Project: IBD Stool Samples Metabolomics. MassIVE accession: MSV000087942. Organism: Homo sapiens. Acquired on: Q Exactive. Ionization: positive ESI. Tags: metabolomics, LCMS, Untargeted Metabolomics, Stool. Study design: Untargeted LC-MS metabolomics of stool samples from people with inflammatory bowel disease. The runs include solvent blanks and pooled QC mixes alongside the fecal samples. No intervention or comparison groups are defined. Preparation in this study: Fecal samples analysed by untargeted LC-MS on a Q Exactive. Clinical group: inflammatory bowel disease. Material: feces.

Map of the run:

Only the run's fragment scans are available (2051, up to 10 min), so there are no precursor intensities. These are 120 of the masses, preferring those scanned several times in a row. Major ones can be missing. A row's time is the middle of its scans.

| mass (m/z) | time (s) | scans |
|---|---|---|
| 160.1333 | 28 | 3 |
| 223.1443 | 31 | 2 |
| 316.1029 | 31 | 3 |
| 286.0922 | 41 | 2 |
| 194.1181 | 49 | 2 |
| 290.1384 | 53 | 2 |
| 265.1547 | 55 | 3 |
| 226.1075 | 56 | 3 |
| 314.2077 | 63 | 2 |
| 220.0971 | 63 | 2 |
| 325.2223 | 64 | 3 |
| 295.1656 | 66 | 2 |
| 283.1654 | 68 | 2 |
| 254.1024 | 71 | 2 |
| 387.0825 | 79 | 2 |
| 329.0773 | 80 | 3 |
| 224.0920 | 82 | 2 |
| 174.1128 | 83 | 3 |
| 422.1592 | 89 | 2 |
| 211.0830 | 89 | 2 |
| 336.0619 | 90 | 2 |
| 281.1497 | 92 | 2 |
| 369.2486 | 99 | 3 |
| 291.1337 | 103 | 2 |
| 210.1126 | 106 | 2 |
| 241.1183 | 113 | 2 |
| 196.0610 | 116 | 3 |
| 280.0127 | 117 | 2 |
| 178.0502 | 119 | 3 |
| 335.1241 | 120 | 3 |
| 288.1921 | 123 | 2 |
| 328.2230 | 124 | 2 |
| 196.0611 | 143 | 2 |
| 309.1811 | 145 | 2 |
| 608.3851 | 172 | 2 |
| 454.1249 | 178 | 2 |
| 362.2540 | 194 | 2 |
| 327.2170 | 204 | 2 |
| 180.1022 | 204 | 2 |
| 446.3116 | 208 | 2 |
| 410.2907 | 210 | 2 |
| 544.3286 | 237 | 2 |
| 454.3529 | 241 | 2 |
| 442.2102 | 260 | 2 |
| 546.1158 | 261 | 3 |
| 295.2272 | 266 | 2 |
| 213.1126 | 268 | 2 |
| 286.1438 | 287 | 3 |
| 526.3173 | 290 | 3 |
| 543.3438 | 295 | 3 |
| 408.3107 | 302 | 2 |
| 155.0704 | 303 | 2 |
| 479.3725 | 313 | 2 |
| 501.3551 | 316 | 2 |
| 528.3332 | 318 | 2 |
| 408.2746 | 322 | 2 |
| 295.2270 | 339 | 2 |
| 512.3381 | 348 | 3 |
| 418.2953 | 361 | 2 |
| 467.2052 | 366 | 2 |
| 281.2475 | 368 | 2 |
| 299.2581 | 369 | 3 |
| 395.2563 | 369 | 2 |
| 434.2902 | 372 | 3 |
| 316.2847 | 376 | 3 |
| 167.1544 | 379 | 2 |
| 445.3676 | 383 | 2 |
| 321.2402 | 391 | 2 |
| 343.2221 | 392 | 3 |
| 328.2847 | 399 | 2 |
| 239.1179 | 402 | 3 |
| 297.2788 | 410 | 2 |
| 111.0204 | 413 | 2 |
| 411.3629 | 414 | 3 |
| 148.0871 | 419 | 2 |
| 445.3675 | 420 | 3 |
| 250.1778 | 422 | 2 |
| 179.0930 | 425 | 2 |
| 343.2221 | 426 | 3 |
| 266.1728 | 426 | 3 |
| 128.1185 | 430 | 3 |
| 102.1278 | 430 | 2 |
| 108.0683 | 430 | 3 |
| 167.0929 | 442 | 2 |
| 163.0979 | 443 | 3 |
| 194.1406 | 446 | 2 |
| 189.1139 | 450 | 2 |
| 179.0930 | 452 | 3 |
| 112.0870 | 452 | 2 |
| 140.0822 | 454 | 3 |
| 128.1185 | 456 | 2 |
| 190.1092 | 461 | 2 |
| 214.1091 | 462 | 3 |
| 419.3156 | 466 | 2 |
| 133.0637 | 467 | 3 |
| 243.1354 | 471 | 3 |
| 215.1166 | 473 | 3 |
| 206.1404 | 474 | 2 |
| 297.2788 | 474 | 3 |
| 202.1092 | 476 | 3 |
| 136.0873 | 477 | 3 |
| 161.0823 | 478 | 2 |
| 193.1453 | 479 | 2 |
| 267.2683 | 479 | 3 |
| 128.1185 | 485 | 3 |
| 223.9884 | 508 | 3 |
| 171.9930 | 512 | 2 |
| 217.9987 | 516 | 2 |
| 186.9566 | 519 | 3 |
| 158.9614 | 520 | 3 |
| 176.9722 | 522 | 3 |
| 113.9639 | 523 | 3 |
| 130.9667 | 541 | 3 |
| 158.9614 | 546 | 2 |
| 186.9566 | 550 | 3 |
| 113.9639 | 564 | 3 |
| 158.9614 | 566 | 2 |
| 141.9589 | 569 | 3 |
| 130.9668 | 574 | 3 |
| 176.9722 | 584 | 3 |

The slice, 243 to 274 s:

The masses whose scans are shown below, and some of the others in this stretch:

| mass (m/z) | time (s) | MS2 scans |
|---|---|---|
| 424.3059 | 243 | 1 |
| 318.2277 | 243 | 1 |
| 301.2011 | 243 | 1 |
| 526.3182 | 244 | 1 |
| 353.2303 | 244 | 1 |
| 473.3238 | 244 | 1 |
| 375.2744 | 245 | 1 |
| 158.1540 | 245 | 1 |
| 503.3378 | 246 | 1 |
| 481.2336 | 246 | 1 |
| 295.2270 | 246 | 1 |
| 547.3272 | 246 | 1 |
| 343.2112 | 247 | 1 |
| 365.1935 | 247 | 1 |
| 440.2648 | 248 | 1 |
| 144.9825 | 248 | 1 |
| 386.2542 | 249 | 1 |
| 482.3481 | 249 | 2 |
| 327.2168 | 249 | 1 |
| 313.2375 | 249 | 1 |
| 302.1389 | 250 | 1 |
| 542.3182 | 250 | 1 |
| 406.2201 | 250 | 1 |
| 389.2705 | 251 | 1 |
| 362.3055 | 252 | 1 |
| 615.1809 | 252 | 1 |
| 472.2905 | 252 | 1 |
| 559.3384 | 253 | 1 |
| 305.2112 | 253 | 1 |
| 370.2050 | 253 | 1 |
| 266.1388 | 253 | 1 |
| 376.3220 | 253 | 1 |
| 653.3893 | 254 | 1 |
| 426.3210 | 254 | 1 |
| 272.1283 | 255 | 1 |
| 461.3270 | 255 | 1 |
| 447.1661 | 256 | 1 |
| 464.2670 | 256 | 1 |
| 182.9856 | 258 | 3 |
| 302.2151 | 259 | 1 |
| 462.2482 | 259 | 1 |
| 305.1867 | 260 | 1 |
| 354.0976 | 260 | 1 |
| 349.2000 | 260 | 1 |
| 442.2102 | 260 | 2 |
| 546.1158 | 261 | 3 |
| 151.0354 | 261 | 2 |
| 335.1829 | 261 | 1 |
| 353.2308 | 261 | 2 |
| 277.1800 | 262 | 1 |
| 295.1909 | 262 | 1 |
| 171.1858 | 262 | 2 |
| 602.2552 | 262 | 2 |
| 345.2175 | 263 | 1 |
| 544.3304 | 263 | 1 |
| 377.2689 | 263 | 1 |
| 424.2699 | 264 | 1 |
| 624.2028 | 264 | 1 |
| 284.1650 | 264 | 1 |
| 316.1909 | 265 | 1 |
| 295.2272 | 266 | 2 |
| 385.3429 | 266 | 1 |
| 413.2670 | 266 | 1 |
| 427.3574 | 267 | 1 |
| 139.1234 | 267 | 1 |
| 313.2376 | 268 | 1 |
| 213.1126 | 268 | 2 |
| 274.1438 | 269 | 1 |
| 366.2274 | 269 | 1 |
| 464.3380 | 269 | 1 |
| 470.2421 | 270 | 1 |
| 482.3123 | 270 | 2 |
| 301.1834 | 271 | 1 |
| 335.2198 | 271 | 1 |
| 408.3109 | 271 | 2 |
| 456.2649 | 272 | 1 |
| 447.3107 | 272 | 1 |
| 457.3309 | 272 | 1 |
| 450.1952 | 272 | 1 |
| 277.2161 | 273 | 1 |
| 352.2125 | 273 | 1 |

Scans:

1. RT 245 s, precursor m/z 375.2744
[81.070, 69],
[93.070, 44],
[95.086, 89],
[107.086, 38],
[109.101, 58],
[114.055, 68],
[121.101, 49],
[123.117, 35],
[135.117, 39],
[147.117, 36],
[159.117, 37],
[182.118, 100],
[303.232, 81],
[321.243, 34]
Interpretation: C20H39O6+; most likely C20H38O6 as [M+H]+. No structure assigned. Estimated probability 0.93.
Peak formulas, by exact mass:
- 81.070 = C6H9+
- 93.070 = C7H9+
- 95.086 = C7H11+
- 107.086 = C8H11+
- 109.101 = C8H13+
- 121.101 = C9H13+
- 123.117 = C9H15+
- 135.117 = C10H15+
- 147.117 = C11H15+
- 159.117 = C12H15+
- 303.232 = C20H31O2+
- 321.243 = C20H33O3+ (3 H2O lost)

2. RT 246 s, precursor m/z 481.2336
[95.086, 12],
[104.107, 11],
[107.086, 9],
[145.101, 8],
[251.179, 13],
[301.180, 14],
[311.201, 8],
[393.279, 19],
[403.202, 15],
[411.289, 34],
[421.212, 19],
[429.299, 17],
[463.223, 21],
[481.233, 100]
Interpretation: Losses from the precursor: H2O to 463.223, C2H4O2 to 421.212. Small ions: 145.101 C11H13+, 107.086 C8H11+, 104.107 C5H14NO+, 95.086 C7H11+. Commonly read as 104.107 (choline), though other structures fit. No confident formula. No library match.

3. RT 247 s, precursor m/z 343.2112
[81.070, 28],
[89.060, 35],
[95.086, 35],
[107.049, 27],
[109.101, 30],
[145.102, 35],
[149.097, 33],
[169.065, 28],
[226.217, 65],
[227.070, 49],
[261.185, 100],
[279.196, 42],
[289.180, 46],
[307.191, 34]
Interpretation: Best ion formula, uncertain: C18H31O6+. Estimated probability 0.81.
Peak formulas, by exact mass:
- 81.070 = C6H9+
- 89.060 = C4H9O2+
- 95.086 = C7H11+
- 107.049 = C7H7O+
- 109.101 = C8H13+
- 145.102 = C11H13+
- 149.097 = C10H13O+ (C8H18O5 lost)
- 169.065 = C12H9O+
- 261.185 = C17H25O2+
- 279.196 = C17H27O3+ (CH2O2 + H2O lost)
- 289.180 = C18H25O3+ (3 H2O lost)
- 307.191 = C18H27O4+ (2 H2O lost)

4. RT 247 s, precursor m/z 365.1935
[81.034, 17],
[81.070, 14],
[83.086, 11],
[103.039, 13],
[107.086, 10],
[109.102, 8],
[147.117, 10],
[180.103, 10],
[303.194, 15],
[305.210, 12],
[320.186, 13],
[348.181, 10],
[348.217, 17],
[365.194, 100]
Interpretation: Best ion formula, uncertain: C18H30NaO6+. Another ion of the same compound would help confirm this. Estimated probability 0.80.
Peak formulas, by exact mass:
- 81.034 = C5H5O+
- 81.070 = C6H9+
- 83.086 = C6H11+
- 103.039 = C4H7O3+
- 107.086 = C8H11+
- 109.102 = C8H13+
- 147.117 = C11H15+
- 303.194 = C17H28NaO3+ (CH2O3 lost)
- 365.194 = precursor

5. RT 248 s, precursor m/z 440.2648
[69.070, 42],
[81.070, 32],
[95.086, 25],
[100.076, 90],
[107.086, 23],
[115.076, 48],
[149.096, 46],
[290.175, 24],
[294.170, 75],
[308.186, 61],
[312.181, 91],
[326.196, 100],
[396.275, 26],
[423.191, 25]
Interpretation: Best ion formula, uncertain: C23H38NO7+. Estimated probability 0.86.
Peak formulas, by exact mass:
- 69.070 = C5H9+
- 81.070 = C6H9+
- 95.086 = C7H11+
- 107.086 = C8H11+
- 115.076 = C6H11O2+
- 149.096 = C10H13O+
- 290.175 = C17H24NO3+ (C6H14O4 lost)
- 294.170 = C16H24NO4+ (C7H14O3 lost)
- 308.186 = C17H26NO4+ (C6H12O3 lost)
- 312.181 = C16H26NO5+ (C7H12O2 lost)
- 326.196 = C17H28NO5+ (C6H10O2 lost)
- 396.275 = C22H38NO5+ (CO2 lost)

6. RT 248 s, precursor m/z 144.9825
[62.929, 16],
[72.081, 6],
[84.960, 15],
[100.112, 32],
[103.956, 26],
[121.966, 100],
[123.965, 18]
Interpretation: Likely inorganic or metal-containing ion. Estimated probability 0.80.

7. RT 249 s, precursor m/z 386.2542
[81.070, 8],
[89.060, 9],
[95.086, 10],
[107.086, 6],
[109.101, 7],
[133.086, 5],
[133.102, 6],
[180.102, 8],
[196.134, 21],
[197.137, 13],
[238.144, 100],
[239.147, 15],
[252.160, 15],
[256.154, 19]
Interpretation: Ion formula C20H36NO6+; adduct and structure open. Estimated probability 0.93.
Peak formulas, by exact mass:
- 81.070 = C6H9+
- 89.060 = C4H9O2+
- 95.086 = C7H11+
- 107.086 = C8H11+
- 109.101 = C8H13+
- 133.086 = C6H13O3+
- 133.102 = C10H13+
- 180.102 = C10H14NO2+
- 196.134 = C11H18NO2+ (C9H18O4 lost)
- 238.144 = C13H20NO3+ (C7H16O3 lost)
- 252.160 = C14H22NO3+ (C6H14O3 lost)
- 256.154 = C13H22NO4+ (C7H14O2 lost)

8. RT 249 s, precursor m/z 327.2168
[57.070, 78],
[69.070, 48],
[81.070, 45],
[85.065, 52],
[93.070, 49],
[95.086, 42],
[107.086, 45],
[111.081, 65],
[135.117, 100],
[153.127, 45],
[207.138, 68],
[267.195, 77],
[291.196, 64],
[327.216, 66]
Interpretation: Best ion formula, uncertain: C18H31O5+. Estimated probability 0.77.
Peak formulas, by exact mass:
- 57.070 = C4H9+
- 69.070 = C5H9+
- 81.070 = C6H9+
- 85.065 = C5H9O+
- 93.070 = C7H9+
- 95.086 = C7H11+
- 107.086 = C8H11+
- 111.081 = C7H11O+
- 135.117 = C10H15+ (C8H16O5 lost)
- 153.127 = C10H17O+ (C8H14O4 lost)
- 207.138 = C13H19O2+ (C5H12O3 lost)
- 267.195 = C16H27O3+ (C2H4O2 lost)
- 291.196 = C18H27O3+ (2 H2O lost)
- 327.216 = precursor

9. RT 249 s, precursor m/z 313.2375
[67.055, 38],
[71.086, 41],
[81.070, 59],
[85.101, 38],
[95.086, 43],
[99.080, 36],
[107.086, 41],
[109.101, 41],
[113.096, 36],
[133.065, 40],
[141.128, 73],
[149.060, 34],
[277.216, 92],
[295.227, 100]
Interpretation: Level 3: related to FA 18:3;O, with +H2O (+18.0106 Da). Ion formula C18H33O4+. The link is tentative.
Peak formulas, by exact mass:
- 67.055 = C5H7+
- 71.086 = C5H11+
- 81.070 = C6H9+
- 85.101 = C6H13+
- 95.086 = C7H11+
- 99.080 = C6H11O+
- 107.086 = C8H11+
- 109.101 = C8H13+
- 113.096 = C7H13O+
- 141.128 = C9H17O+ (C9H16O3 lost)
- 277.216 = C18H29O2+ (2 H2O lost)
- 295.227 = C18H31O3+ (H2O lost)

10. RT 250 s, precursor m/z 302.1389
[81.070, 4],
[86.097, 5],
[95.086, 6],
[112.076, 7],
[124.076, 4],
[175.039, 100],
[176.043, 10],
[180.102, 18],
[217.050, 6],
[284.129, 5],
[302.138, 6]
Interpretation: C17H20NO4+; most likely C17H19NO4 as [M+H]+. No structure assigned. Estimated probability 0.88.
Peak formulas, by exact mass:
- 81.070 = C6H9+
- 86.097 = C5H12N+
- 95.086 = C7H11+
- 112.076 = C6H10NO+ (C11H10O3 lost)
- 124.076 = C7H10NO+ (C10H10O3 lost)
- 175.039 = C10H7O3+ (C7H13NO lost)
- 180.102 = C10H14NO2+ (C7H6O2 lost)
- 217.050 = C12H9O4+ (C5H11N lost)
- 284.129 = C17H18NO3+ (H2O lost)
- 302.138 = precursor
Ranked candidates for C17H19NO4 [M+H]+:
- CC(=O)C(=Cc1ccc2c(c1)OCO2)C(=O)N1CCCCC1 (in silico): 15%
- not listed: 85%

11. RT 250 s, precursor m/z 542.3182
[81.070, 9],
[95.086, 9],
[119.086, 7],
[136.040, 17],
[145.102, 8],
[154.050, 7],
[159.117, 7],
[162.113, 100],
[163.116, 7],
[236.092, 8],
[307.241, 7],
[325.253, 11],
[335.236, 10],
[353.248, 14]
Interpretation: Small ions: 162.113 C7H16NO3+, 159.117 C12H15+, 154.050 C7H8NO3+, 145.102 C11H13+, 119.086 C9H11+, 95.086 C7H11+, 81.070 C6H9+. No confident formula. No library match.

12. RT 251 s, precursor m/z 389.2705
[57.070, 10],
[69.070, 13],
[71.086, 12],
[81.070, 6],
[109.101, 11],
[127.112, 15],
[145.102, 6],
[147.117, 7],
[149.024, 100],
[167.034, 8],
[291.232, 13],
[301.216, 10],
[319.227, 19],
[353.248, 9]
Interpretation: Best ion formula, uncertain: C24H37O4+. This scan alone may not settle the call. Estimated probability 0.73.
Peak formulas, by exact mass:
- 57.070 = C4H9+
- 69.070 = C5H9+
- 71.086 = C5H11+
- 81.070 = C6H9+
- 109.101 = C8H13+
- 127.112 = C8H15O+
- 145.102 = C11H13+
- 147.117 = C11H15+
- 149.024 = C8H5O3+
- 167.034 = C8H7O4+
- 291.232 = C19H31O2+ (C5H6O2 lost)
- 301.216 = C20H29O2+ (C4H8O2 lost)
- 319.227 = C20H31O3+ (C4H6O lost)
- 353.248 = C24H33O2+ (2 H2O lost)

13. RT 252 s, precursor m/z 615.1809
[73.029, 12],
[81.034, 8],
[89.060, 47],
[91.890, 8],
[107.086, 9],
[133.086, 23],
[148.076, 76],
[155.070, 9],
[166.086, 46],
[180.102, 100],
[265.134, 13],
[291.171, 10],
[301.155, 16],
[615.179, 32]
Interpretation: Small ions: 155.070 C8H11O3+, 133.086 C6H13O3+, 107.086 C8H11+, 89.060 C4H9O2+, 81.034 C5H5O+, 73.029 C3H5O2+. Commonly read as 133.086 (polyethylene glycol unit), 89.060 (polyethylene glycol unit), though other structures fit. No confident formula. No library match.

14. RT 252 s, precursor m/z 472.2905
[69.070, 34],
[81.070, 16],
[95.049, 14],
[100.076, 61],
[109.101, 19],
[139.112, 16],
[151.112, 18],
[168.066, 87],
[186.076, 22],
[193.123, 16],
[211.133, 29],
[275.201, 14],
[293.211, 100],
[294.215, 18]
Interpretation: Best ion formula, uncertain: C24H42NO8+. Estimated probability 0.65.
Peak formulas, by exact mass:
- 69.070 = C5H9+
- 81.070 = C6H9+
- 95.049 = C6H7O+
- 100.076 = C5H10NO+
- 109.101 = C8H13+
- 139.112 = C9H15O+
- 151.112 = C10H15O+
- 168.066 = C8H10NO3+
- 186.076 = C8H12NO4+
- 193.123 = C12H17O2+
- 211.133 = C12H19O3+
- 275.201 = C18H27O2+ (C6H15NO6 lost)
- 293.211 = C18H29O3+ (C6H13NO5 lost)

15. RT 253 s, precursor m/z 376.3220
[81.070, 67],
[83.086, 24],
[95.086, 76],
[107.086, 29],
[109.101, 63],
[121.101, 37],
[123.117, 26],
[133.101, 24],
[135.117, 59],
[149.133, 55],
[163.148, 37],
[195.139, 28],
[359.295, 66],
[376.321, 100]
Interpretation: C24H42NO2+; most likely C24H41NO2 as [M+H]+. No structure assigned. Estimated probability 0.86. Likely class: Steroids and steroid derivatives.
Peak formulas, by exact mass:
- 81.070 = C6H9+
- 83.086 = C6H11+
- 95.086 = C7H11+
- 107.086 = C8H11+
- 109.101 = C8H13+
- 121.101 = C9H13+
- 123.117 = C9H15+
- 133.101 = C10H13+
- 135.117 = C10H15+
- 149.133 = C11H17+
- 163.148 = C12H19+
- 195.139 = C12H19O2+ (C12H23N lost)
- 359.295 = C24H39O2+ (NH3 lost)
- 376.321 = precursor
Ranked candidates for C24H41NO2 [M+H]+:
- CC(CCC(=O)O)C1CCC2C3CCC4CC(N)CCC4(C)C3CCC12C (in silico): 11%
- CC(CCC(=O)O)C1C(N)CC2C3CCC4CCCCC4(C)C3CCC21C: 4%
- CC(C(N)CC(=O)O)C1CCC2C3CCC4CCCCC4(C)C3CCC12C: 3%
- CC(CCC(=O)ON)C1CCC2C3CCC4CCCCC4(C)C3CCC12C: 3%
- not listed: 79%

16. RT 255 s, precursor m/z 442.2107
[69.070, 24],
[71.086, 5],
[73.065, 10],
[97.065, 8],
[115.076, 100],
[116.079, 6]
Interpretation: C18H36NO9S+; most likely C18H32O9S as [M+NH4]+. No structure assigned. Estimated probability 0.94.
Peak formulas, by exact mass:
- 69.070 = C5H9+
- 71.086 = C5H11+
- 73.065 = C4H9O+
- 97.065 = C6H9O+
- 115.076 = C6H11O2+

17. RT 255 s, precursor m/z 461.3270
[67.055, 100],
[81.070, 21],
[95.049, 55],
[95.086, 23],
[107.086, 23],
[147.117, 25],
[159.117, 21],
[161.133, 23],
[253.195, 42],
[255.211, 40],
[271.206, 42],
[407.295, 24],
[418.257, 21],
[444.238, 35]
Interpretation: C28H45O5+; most likely C28H44O5 as [M+H]+. No structure assigned. Estimated probability 0.95.
Peak formulas, by exact mass:
- 67.055 = C5H7+
- 81.070 = C6H9+
- 95.049 = C6H7O+
- 95.086 = C7H11+
- 107.086 = C8H11+
- 147.117 = C11H15+
- 159.117 = C12H15+
- 161.133 = C12H17+
- 253.195 = C19H25+
- 255.211 = C19H27+
- 271.206 = C19H27O+ (C9H18O4 lost)
- 407.295 = C28H39O2+ (3 H2O lost)

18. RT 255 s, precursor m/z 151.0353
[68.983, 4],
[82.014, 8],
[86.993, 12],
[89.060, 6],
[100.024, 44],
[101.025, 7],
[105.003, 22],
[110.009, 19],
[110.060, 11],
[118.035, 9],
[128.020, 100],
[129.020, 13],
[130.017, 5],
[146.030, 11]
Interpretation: Reads as magnesium adduct ion (MgC5H7N2O2+). Estimated probability 0.79.

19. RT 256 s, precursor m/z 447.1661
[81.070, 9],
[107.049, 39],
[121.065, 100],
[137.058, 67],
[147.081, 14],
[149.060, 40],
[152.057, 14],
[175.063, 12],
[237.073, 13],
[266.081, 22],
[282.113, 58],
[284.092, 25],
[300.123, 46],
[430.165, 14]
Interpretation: Comes out with scan 16, and the two masses fit one molecule, C18H32O9S, as [M+NH4]+ there and [M+Na]+ here. That would make the ion C18H32NaO9S+.
Peak formulas, by exact mass:
- 81.070 = C6H9+
- 107.049 = C7H7O+
- 121.065 = C8H9O+
- 137.058 = C6H10NaO2+
- 147.081 = C10H11O+
- 149.060 = C9H9O2+

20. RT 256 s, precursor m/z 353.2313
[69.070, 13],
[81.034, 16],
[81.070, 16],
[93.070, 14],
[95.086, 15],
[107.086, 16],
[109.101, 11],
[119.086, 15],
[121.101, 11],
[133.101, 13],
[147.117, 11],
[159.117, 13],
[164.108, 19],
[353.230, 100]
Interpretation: Small ions: 164.108 C10H14NO+, 159.117 C12H15+, 147.117 C11H15+, 133.101 C10H13+, 121.101 C9H13+, 119.086 C9H11+, 109.101 C8H13+, 107.086 C8H11+, 95.086 C7H11+, 93.070 C7H9+, 81.070 C6H9+, 81.034 C5H5O+, 69.070 C5H9+. No confident formula. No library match.

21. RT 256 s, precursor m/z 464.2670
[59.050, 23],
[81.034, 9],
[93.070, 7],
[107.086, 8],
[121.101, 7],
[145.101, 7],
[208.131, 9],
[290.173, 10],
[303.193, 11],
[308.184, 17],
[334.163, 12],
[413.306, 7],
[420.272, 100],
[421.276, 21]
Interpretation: Small ions: 145.101 C11H13+, 121.101 C9H13+, 107.086 C8H11+, 93.070 C7H9+, 81.034 C5H5O+, 59.050 C3H7O+. No confident formula. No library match.

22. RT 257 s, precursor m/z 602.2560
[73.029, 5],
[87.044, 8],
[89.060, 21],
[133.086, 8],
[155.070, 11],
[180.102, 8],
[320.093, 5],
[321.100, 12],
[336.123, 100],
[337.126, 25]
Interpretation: Small ions: 155.070 C8H11O3+, 133.086 C6H13O3+, 89.060 C4H9O2+, 87.044 C4H7O2+. Commonly read as 89.060 (polyethylene glycol unit), though other structures fit. No confident formula. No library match.

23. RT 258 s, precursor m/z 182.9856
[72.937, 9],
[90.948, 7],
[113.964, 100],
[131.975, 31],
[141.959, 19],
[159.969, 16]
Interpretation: Likely inorganic or metal-containing ion. Estimated probability 0.80.

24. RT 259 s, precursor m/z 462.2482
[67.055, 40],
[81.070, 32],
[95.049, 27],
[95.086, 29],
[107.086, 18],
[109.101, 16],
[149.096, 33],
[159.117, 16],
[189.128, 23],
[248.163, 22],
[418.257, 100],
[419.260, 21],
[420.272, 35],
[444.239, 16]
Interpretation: Losses from the precursor: H2O to 444.239. Small ions: 159.117 C12H15+, 149.096 C10H13O+, 109.101 C8H13+, 107.086 C8H11+, 95.086 C7H11+, 95.049 C6H7O+, 81.070 C6H9+, 67.055 C5H7+. No confident formula. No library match.

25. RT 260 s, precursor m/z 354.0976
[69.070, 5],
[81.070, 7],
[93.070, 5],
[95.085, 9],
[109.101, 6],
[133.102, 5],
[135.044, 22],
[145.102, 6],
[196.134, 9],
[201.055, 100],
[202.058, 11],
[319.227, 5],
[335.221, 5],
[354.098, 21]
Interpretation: Best ion formula, uncertain: C19H16NO6+. Estimated probability 0.57.
Peak formulas, by exact mass:
- 69.070 = C5H9+
- 81.070 = C6H9+
- 93.070 = C7H9+
- 135.044 = C8H7O2+
- 201.055 = C12H9O3+ (C7H7NO3 lost)
- 354.098 = precursor

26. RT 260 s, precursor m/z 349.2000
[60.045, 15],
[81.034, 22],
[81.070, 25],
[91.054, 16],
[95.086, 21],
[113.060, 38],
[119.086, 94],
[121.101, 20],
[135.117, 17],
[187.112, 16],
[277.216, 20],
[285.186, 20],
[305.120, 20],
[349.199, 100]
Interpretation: Small ions: 135.117 C10H15+, 121.101 C9H13+, 119.086 C9H11+, 113.060 C6H9O2+, 95.086 C7H11+, 91.054 C7H7+, 81.070 C6H9+, 81.034 C5H5O+, 60.045 C2H6NO+. Commonly read as 91.054 (benzyl or tropylium), though other structures fit. No confident formula. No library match.

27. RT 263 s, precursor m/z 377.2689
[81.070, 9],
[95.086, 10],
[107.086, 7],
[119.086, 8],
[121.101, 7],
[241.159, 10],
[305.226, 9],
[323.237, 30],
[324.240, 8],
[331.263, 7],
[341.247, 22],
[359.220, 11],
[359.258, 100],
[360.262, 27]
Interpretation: Ion formula C23H37O4+; adduct and structure open. Estimated probability 1.00.
Peak formulas, by exact mass:
- 81.070 = C6H9+
- 95.086 = C7H11+
- 107.086 = C8H11+
- 119.086 = C9H11+
- 121.101 = C9H13+
- 305.226 = C23H29+
- 323.237 = C23H31O+ (3 H2O lost)
- 331.263 = C22H35O2+ (CH2O2 lost)
- 341.247 = C23H33O2+ (2 H2O lost)
- 359.258 = C23H35O3+ (H2O lost)

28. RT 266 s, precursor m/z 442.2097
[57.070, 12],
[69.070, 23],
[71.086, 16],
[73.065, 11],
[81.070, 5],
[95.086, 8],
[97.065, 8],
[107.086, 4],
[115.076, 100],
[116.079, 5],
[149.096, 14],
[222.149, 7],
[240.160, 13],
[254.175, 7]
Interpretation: C18H36NO9S+; most likely C18H32O9S as [M+NH4]+. No structure assigned. Estimated probability 0.87.
Peak formulas, by exact mass:
- 57.070 = C4H9+
- 69.070 = C5H9+
- 71.086 = C5H11+
- 73.065 = C4H9O+
- 81.070 = C6H9+
- 95.086 = C7H11+
- 97.065 = C6H9O+
- 107.086 = C8H11+
- 115.076 = C6H11O2+
- 149.096 = C10H13O+
- 222.149 = C13H20NO2+
- 240.160 = C13H22NO3+
- 254.175 = C14H24NO3+

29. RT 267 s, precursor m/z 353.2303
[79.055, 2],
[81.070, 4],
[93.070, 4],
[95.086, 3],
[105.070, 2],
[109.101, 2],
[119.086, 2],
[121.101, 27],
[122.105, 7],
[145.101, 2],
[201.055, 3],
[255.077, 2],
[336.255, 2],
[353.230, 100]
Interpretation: Best ion formula, uncertain: C18H34NaO5+. This scan alone may not settle the call. Estimated probability 0.74.
Peak formulas, by exact mass:
- 79.055 = C6H7+
- 81.070 = C6H9+
- 93.070 = C7H9+
- 95.086 = C7H11+
- 105.070 = C8H9+
- 109.101 = C8H13+
- 119.086 = C9H11+
- 121.101 = C9H13+
- 145.101 = C11H13+
- 353.230 = precursor

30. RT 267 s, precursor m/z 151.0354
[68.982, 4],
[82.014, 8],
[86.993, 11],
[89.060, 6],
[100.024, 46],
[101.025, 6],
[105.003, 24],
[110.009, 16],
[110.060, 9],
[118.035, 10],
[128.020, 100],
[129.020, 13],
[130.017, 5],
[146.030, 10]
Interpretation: Reads as magnesium adduct ion (MgC5H7N2O2+). Estimated probability 0.79.

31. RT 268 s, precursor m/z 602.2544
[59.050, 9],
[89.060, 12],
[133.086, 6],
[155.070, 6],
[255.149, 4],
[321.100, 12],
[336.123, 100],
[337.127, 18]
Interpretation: Small ions: 155.070 C8H11O3+, 133.086 C6H13O3+, 89.060 C4H9O2+, 59.050 C3H7O+. No confident formula. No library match.

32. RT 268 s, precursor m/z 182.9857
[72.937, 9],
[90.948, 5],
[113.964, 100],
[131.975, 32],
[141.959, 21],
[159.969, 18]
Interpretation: Likely inorganic or metal-containing ion. Estimated probability 0.80.

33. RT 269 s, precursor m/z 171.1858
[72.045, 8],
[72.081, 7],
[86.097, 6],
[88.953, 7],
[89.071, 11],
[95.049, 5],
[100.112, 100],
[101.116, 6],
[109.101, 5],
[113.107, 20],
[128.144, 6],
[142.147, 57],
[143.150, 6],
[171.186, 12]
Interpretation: C10H23N2+; most likely C10H22N2 as [M+H]+. No structure assigned. Estimated probability 0.87.
Peak formulas, by exact mass:
- 72.081 = C4H10N+ (C6H13N lost)
- 86.097 = C5H12N+ (C5H11N lost)
- 100.112 = C6H14N+ (C4H9N lost)
- 113.107 = C6H13N2+ (C4H10 lost)
- 128.144 = C8H18N+ (C2H5N lost)
- 171.186 = precursor
Ranked candidates for C10H22N2 [M+H]+:
- N,N,N',N'-tetraethylethene-1,2-diamine, CCN(C=CN(CC)CC)CC: 17%
- not listed: 83%

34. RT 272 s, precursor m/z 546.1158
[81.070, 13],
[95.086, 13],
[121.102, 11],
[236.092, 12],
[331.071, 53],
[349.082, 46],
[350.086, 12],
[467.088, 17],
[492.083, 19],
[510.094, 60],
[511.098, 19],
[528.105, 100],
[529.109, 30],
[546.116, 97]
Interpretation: Losses from the precursor: H2O to 528.105, 2 H2O to 510.094. Small ions: 121.102 C9H13+, 95.086 C7H11+, 81.070 C6H9+. No confident formula. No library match.

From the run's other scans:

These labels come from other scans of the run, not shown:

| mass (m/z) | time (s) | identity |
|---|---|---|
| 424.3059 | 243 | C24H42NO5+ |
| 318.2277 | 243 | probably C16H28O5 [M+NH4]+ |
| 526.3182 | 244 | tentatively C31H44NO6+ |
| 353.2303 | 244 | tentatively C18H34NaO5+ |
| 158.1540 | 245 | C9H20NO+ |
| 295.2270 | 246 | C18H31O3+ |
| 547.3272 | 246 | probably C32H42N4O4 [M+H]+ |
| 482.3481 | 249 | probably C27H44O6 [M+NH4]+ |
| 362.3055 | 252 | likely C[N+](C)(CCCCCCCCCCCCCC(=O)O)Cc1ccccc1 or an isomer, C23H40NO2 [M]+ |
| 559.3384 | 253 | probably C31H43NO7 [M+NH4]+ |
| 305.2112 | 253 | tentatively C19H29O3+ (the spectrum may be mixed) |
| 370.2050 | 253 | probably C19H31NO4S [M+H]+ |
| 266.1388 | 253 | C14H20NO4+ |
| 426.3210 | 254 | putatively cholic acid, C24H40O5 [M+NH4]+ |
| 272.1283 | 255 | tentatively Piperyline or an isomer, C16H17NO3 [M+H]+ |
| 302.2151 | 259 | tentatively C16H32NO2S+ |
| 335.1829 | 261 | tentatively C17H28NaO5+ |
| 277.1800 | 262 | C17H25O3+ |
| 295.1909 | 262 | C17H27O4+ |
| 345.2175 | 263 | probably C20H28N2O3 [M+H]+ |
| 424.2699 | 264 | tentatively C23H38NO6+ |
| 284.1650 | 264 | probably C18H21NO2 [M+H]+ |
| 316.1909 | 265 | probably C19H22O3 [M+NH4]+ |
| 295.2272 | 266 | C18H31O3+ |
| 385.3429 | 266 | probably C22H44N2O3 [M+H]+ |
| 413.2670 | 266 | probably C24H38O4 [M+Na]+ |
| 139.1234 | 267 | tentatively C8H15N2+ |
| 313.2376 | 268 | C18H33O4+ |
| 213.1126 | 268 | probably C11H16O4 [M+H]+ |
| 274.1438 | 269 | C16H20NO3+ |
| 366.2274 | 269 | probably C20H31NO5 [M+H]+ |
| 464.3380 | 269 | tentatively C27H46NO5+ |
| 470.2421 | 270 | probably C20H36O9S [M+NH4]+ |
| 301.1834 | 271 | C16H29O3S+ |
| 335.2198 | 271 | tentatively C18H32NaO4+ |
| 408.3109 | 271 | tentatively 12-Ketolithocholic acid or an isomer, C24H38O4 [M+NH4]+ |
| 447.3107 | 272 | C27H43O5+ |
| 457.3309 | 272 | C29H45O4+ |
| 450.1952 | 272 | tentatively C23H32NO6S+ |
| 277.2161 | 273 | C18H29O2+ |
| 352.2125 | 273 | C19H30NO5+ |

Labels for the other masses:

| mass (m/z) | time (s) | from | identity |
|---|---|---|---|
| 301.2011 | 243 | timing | probably [M+H]+ of the molecule that gives 318.2277 (C16H28O5) |
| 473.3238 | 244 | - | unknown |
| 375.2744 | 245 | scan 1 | probably C20H38O6 [M+H]+ |
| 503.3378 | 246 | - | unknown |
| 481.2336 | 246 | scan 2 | unknown |
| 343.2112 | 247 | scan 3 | tentatively C18H31O6+ |
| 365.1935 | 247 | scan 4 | tentatively C18H30NaO6+ |
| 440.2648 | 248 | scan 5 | tentatively C23H38NO7+ |
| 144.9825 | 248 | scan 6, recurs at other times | probably an inorganic or metal-containing ion (perhaps background, or a peak's tail) |
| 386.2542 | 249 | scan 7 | C20H36NO6+ |
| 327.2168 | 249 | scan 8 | tentatively C18H31O5+ |
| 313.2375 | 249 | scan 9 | C18H33O4+ |
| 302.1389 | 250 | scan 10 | probably C17H19NO4 [M+H]+ |
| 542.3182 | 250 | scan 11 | unknown |
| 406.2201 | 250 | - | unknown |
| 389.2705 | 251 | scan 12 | tentatively C24H37O4+ |
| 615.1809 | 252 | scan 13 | unknown |
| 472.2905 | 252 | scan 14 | tentatively C24H42NO8+ |
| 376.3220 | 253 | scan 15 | probably C24H41NO2 [M+H]+ |
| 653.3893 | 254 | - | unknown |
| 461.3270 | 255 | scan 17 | probably C28H44O5 [M+H]+ |
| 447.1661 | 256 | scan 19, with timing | probably [M+Na]+ of the molecule that gives 442.2102 (C18H32O9S) |
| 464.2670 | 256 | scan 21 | unknown |
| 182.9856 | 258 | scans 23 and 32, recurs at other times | probably an inorganic or metal-containing ion (perhaps background, or a peak's tail) |
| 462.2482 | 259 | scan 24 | unknown |
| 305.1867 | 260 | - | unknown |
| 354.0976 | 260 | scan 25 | tentatively C19H16NO6+ |
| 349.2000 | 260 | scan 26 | unknown |
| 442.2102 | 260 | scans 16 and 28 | probably C18H32O9S [M+NH4]+ |
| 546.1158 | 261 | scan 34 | unknown |
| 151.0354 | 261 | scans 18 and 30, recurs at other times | probably a magnesium adduct ion (perhaps background, or a peak's tail) |
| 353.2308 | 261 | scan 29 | tentatively C18H34NaO5+ |
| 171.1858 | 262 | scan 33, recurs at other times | probably C10H22N2 [M+H]+ (perhaps background, or a peak's tail) |
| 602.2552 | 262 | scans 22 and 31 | unknown |
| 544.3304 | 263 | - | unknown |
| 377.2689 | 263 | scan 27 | C23H37O4+ |
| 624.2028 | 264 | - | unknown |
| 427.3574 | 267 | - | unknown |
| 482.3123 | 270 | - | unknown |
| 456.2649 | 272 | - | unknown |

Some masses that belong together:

- At 243 s, 2 masses probably come from one molecule, C16H28O5: 318.2277 [M+NH4]+ and 301.2011 [M+H]+.
- At 260 s, 2 masses probably come from one molecule, C18H32O9S: 442.2102 [M+NH4]+ and 447.1661 [M+Na]+.